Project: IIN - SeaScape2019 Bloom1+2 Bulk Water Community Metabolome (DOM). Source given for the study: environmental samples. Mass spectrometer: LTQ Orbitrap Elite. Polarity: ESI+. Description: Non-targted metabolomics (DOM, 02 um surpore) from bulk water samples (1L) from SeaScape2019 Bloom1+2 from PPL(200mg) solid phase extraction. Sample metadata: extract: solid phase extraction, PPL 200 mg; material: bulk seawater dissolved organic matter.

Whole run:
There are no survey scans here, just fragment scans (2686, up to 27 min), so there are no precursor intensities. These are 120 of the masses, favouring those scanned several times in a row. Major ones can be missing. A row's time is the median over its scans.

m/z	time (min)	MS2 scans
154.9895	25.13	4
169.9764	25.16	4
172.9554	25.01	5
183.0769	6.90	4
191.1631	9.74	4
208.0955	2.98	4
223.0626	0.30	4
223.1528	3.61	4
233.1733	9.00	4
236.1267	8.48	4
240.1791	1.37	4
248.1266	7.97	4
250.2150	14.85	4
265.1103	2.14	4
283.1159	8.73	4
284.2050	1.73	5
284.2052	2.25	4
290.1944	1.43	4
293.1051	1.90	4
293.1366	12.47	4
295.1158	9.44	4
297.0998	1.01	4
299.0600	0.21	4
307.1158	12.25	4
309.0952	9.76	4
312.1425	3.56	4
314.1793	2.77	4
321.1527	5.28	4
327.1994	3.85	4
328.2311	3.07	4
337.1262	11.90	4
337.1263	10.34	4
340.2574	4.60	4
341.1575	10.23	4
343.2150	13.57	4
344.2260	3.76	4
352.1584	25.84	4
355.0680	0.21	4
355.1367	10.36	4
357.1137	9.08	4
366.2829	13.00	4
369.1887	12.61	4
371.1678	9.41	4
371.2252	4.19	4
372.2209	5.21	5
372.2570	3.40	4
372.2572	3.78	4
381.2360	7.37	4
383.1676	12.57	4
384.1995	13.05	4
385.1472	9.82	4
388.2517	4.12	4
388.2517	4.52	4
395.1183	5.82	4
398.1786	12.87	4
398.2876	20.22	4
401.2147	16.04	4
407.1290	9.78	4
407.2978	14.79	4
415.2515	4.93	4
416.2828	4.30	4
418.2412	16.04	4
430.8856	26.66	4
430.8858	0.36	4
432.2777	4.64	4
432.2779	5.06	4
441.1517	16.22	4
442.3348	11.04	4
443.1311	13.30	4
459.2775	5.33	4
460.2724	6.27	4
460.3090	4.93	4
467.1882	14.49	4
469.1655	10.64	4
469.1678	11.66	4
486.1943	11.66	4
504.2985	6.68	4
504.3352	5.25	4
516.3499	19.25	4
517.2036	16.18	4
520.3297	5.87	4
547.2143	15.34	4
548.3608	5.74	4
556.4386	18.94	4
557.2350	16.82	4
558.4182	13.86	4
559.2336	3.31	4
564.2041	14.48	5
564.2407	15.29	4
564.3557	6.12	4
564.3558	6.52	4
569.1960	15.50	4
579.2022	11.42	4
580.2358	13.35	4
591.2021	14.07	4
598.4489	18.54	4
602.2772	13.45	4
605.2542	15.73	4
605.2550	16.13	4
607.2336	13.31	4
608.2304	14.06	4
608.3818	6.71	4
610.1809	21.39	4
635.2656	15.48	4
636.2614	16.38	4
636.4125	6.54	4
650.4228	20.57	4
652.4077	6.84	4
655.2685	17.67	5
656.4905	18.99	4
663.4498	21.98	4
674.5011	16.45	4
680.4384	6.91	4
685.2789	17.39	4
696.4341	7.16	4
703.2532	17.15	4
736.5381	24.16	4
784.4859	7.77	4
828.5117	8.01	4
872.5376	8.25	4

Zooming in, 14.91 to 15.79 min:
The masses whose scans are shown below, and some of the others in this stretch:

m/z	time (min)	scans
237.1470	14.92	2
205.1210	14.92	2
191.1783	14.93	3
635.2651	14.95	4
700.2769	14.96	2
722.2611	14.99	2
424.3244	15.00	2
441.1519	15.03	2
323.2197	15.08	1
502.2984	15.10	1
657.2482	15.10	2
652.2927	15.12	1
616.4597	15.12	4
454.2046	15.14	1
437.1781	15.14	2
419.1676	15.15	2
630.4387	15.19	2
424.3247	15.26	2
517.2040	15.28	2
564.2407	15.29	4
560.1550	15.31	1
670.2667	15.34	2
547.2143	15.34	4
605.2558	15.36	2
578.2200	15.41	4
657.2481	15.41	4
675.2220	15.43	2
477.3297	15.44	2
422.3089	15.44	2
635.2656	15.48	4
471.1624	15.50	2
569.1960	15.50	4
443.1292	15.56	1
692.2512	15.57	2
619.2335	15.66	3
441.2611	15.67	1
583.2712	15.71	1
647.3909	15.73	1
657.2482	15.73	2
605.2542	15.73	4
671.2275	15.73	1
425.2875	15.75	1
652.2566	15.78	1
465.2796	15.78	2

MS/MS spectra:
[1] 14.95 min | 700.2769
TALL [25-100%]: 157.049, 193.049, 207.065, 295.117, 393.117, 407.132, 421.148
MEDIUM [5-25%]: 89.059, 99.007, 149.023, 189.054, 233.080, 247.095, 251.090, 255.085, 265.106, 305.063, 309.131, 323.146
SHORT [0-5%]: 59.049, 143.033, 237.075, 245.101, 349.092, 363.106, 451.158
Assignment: Tentative composition C32H46NO16+.

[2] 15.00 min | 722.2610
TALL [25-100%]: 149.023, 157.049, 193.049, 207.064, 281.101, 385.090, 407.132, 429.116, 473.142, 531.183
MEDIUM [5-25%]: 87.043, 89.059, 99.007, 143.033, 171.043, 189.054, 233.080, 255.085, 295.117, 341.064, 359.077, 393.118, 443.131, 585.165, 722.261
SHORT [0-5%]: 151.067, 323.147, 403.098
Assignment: Ion C34H44NO16+, likely [M+NH4]+ of C34H40O16; structure open.

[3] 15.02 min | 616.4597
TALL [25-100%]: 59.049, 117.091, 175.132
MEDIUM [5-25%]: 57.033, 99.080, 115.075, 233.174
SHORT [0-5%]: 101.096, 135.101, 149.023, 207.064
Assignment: Likely PPG (10), CC(O)COC(C)COC(C)COC(C)COC(C)COC(C)COC(C)COC(C)COC(C)COC(C)CO (C30H62O11, [M+NH4]+). Likely class: Organooxygen compounds.
Candidates for C30H62O11 [M+NH4]+, with the chance of each: PPG (10), CC(O)COC(C)COC(C)COC(C)COC(C)COC(C)COC(C)COC(C)COC(C)COC(C)CO, p=81%; CC(O)COC(C)COC(C)COC(C)COC(C)COCC(C)OCC(C)OCC(C)OCC(C)OCC(C)O, p=6%; not listed, p=13%

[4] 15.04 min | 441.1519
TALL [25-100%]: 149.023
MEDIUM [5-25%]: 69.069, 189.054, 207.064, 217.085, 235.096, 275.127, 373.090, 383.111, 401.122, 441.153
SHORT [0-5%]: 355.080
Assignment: [M+H]+ of C24H24O8; a weak lead is pharacine, O=C1OCCCCOC(=O)c2ccc(cc2)C(=O)OCCCCOC(=O)c2ccc1cc2 or something close to it. Likely class: Benzene and substituted derivatives.

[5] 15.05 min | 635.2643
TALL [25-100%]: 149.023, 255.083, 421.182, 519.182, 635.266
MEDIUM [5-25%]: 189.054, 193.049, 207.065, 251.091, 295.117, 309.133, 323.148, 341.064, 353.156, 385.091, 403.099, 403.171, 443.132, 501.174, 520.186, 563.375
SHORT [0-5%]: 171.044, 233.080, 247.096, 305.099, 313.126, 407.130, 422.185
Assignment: Tentative composition C32H43O13+. This ion alone may not settle the call.

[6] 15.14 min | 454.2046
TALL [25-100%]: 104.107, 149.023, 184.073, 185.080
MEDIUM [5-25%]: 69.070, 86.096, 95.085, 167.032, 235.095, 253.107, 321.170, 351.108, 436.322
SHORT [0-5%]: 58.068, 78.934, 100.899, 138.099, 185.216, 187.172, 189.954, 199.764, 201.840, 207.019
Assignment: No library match. Formula: undetermined. Fragments with one fitting formula: 104.107 C5H14NO+, 95.085 C7H11+, 86.096 C5H12N+, 69.070 C5H9+. Possible markers: 104.107 (choline).

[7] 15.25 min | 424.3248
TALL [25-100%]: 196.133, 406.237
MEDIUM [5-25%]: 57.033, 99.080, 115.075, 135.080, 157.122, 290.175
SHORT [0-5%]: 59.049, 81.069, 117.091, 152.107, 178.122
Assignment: Tentative composition C21H46NO7+. Likely class: Organooxygen compounds. This scan alone may not settle the call.

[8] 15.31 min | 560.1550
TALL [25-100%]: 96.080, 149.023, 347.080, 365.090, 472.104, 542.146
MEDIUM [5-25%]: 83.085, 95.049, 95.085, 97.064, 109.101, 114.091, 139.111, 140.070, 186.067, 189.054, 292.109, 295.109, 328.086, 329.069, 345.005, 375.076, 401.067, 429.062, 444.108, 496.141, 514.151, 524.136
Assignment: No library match. Candidate ion formulas, none certain: C21H31NNaO15+ 0.63; C16H35NO18P+ 0.21. If right, neutral C21H31NO15, [M+Na]+. Losses from the precursor: H2O to 542.146, 2 H2O to 524.136, CH2O2 to 514.151, CH2O2 + H2O to 496.141. Fragments with one fitting formula: 139.111 C9H15O+, 114.091 C6H12NO+, 97.064 C6H9O+, 96.080 C6H10N+, 95.085 C7H11+.

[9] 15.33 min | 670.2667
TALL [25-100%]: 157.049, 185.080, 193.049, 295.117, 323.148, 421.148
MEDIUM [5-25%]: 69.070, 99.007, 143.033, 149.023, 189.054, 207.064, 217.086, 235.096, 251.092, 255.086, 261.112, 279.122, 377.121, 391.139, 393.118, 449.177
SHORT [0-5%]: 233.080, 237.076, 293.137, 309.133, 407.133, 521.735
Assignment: Ion C31H44NO15+, likely [M+NH4]+ of C31H40O15; structure open.

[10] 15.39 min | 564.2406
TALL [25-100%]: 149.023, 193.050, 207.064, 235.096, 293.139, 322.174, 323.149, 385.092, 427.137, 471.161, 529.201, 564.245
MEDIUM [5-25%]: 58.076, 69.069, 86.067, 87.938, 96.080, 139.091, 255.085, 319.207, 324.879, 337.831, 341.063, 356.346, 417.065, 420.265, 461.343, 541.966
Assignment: Ion formula C28H38NO11+; adduct and structure open. This scan alone may not settle the call.

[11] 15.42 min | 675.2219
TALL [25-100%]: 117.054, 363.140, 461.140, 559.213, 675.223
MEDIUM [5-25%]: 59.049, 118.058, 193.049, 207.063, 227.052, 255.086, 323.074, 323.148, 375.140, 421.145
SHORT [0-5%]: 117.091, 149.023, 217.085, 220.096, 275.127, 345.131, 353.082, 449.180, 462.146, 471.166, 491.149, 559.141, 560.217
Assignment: Ion C31H40NaO15+, likely [M+Na]+ of C31H40O15; structure open.

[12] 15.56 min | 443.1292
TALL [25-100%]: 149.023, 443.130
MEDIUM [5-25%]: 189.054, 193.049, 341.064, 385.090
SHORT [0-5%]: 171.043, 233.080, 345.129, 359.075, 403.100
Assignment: Tentative composition C23H23O9+.

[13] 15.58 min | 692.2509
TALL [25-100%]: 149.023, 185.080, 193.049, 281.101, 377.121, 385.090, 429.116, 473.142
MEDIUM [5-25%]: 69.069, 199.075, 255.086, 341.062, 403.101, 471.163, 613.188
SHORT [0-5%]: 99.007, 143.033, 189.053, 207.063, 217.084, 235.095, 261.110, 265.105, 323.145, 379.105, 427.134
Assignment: Ion C33H42NO15+, likely [M+NH4]+ of C33H38O15; structure open. This scan alone may not settle the call.

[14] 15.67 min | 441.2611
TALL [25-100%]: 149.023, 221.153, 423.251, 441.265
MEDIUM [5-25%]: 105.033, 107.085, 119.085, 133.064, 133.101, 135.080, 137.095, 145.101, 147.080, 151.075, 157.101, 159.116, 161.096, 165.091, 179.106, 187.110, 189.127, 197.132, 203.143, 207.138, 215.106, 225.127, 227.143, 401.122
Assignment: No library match. Formula: undetermined. Losses from the precursor: H2O to 423.251. Fragments with one fitting formula: 165.091 C10H13O2+, 157.101 C12H13+, 145.101 C11H13+, 119.085 C9H11+, 107.085 C8H11+.

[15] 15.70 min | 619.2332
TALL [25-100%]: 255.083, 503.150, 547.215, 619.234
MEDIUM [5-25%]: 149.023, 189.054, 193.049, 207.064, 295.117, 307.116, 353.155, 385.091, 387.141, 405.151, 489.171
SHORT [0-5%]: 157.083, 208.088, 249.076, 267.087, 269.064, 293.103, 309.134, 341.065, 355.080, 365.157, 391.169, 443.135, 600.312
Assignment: Tentative composition C29H40NaO13+.

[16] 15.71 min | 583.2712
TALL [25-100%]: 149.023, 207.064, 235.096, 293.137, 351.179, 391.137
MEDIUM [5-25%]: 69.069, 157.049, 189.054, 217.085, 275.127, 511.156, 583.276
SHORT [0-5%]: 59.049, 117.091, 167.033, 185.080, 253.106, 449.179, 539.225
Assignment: Ion C29H43O12+, likely [M+H]+ of C29H42O12; structure open. This ion alone may not settle the call.

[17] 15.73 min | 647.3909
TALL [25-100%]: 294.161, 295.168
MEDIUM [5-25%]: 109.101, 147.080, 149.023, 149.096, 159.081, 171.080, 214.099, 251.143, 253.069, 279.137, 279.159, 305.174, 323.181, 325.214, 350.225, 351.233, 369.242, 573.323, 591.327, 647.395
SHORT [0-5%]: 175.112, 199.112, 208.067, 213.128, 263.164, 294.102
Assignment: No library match. Formula: undetermined. Fragments with one fitting formula: 149.096 C10H13O+, 147.080 C10H11O+, 109.101 C8H13+.

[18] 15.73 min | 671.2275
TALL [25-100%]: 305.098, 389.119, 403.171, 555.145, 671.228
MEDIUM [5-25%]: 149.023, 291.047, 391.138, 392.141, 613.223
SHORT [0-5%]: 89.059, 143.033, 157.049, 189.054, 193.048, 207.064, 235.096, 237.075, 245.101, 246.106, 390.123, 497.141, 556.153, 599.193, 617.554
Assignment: Ion C32H40NaO14+, likely [M+Na]+ of C32H40O14; structure open. Likely class: Carboxylic acids and derivatives.

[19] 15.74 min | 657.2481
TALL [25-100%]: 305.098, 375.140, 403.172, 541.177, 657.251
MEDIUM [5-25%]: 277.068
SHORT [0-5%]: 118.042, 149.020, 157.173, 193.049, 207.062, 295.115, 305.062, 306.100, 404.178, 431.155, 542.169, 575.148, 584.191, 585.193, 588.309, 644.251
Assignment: Ion C32H42NaO13+, likely [M+Na]+ of C32H42O13; structure open.

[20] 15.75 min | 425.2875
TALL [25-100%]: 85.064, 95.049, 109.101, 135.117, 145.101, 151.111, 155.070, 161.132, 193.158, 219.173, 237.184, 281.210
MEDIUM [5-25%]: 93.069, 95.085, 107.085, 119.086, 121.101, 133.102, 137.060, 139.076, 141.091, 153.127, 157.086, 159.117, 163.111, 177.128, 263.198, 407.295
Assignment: Ion C24H41O6+, likely [M+H]+ of C24H40O6; structure open.

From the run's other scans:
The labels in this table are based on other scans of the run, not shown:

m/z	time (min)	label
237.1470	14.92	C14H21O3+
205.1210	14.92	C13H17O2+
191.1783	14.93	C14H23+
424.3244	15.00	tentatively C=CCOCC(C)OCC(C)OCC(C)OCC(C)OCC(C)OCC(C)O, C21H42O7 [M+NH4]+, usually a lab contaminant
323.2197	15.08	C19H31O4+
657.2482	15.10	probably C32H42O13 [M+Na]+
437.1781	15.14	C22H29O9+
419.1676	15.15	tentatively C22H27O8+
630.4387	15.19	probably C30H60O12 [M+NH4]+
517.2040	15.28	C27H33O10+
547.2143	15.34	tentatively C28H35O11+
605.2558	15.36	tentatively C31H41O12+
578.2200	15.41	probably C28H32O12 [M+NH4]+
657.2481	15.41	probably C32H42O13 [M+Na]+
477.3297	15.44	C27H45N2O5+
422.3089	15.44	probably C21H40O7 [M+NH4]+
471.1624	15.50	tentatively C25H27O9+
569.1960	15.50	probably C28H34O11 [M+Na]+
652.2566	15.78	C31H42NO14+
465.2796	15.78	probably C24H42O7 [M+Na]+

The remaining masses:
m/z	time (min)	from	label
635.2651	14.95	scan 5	tentatively C32H43O13+
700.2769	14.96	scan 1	tentatively C32H46NO16+
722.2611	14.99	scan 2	probably C34H40O16 [M+NH4]+
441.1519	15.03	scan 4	tentatively pharacine or an isomer, C24H24O8 [M+H]+, usually a lab contaminant
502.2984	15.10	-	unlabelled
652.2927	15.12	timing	probably [M+NH4]+ of the molecule that gives 657.2482 (C32H42O13)
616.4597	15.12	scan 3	likely PPG (10), C30H62O11 [M+NH4]+, usually a lab contaminant
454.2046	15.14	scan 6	unlabelled
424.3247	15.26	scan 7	tentatively C21H46NO7+
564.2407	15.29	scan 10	probably C28H38NO11+
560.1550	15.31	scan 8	unlabelled
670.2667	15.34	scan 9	probably C31H40O15 [M+NH4]+
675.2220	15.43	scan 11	probably C31H40O15 [M+Na]+
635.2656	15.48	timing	probably [M+H]+ of the molecule that gives 657.2481 (C32H42O13)
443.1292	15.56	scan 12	tentatively C23H23O9+
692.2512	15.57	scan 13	probably C33H38O15 [M+NH4]+
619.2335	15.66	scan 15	tentatively C29H40NaO13+
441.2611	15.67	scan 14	unlabelled
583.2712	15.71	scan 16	probably C29H42O12 [M+H]+
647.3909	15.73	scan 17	unlabelled
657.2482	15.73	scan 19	probably C32H42O13 [M+Na]+
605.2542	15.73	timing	probably [M+Na]+ of the molecule that gives 583.2712 (C29H42O12)
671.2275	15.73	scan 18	probably C32H40O14 [M+Na]+
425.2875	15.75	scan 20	probably C24H40O6 [M+H]+

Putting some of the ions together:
- At 15.10 min, 2 masses probably come from one molecule, C32H42O13: 657.2482 [M+Na]+ and 652.2927 [M+NH4]+.
- At 15.41 min, 2 masses probably come from one molecule, C32H42O13: 657.2481 [M+Na]+ and 635.2656 [M+H]+.
- At 15.71 min, 2 masses probably come from one molecule, C29H42O12: 583.2712 [M+H]+ and 605.2542 [M+Na]+.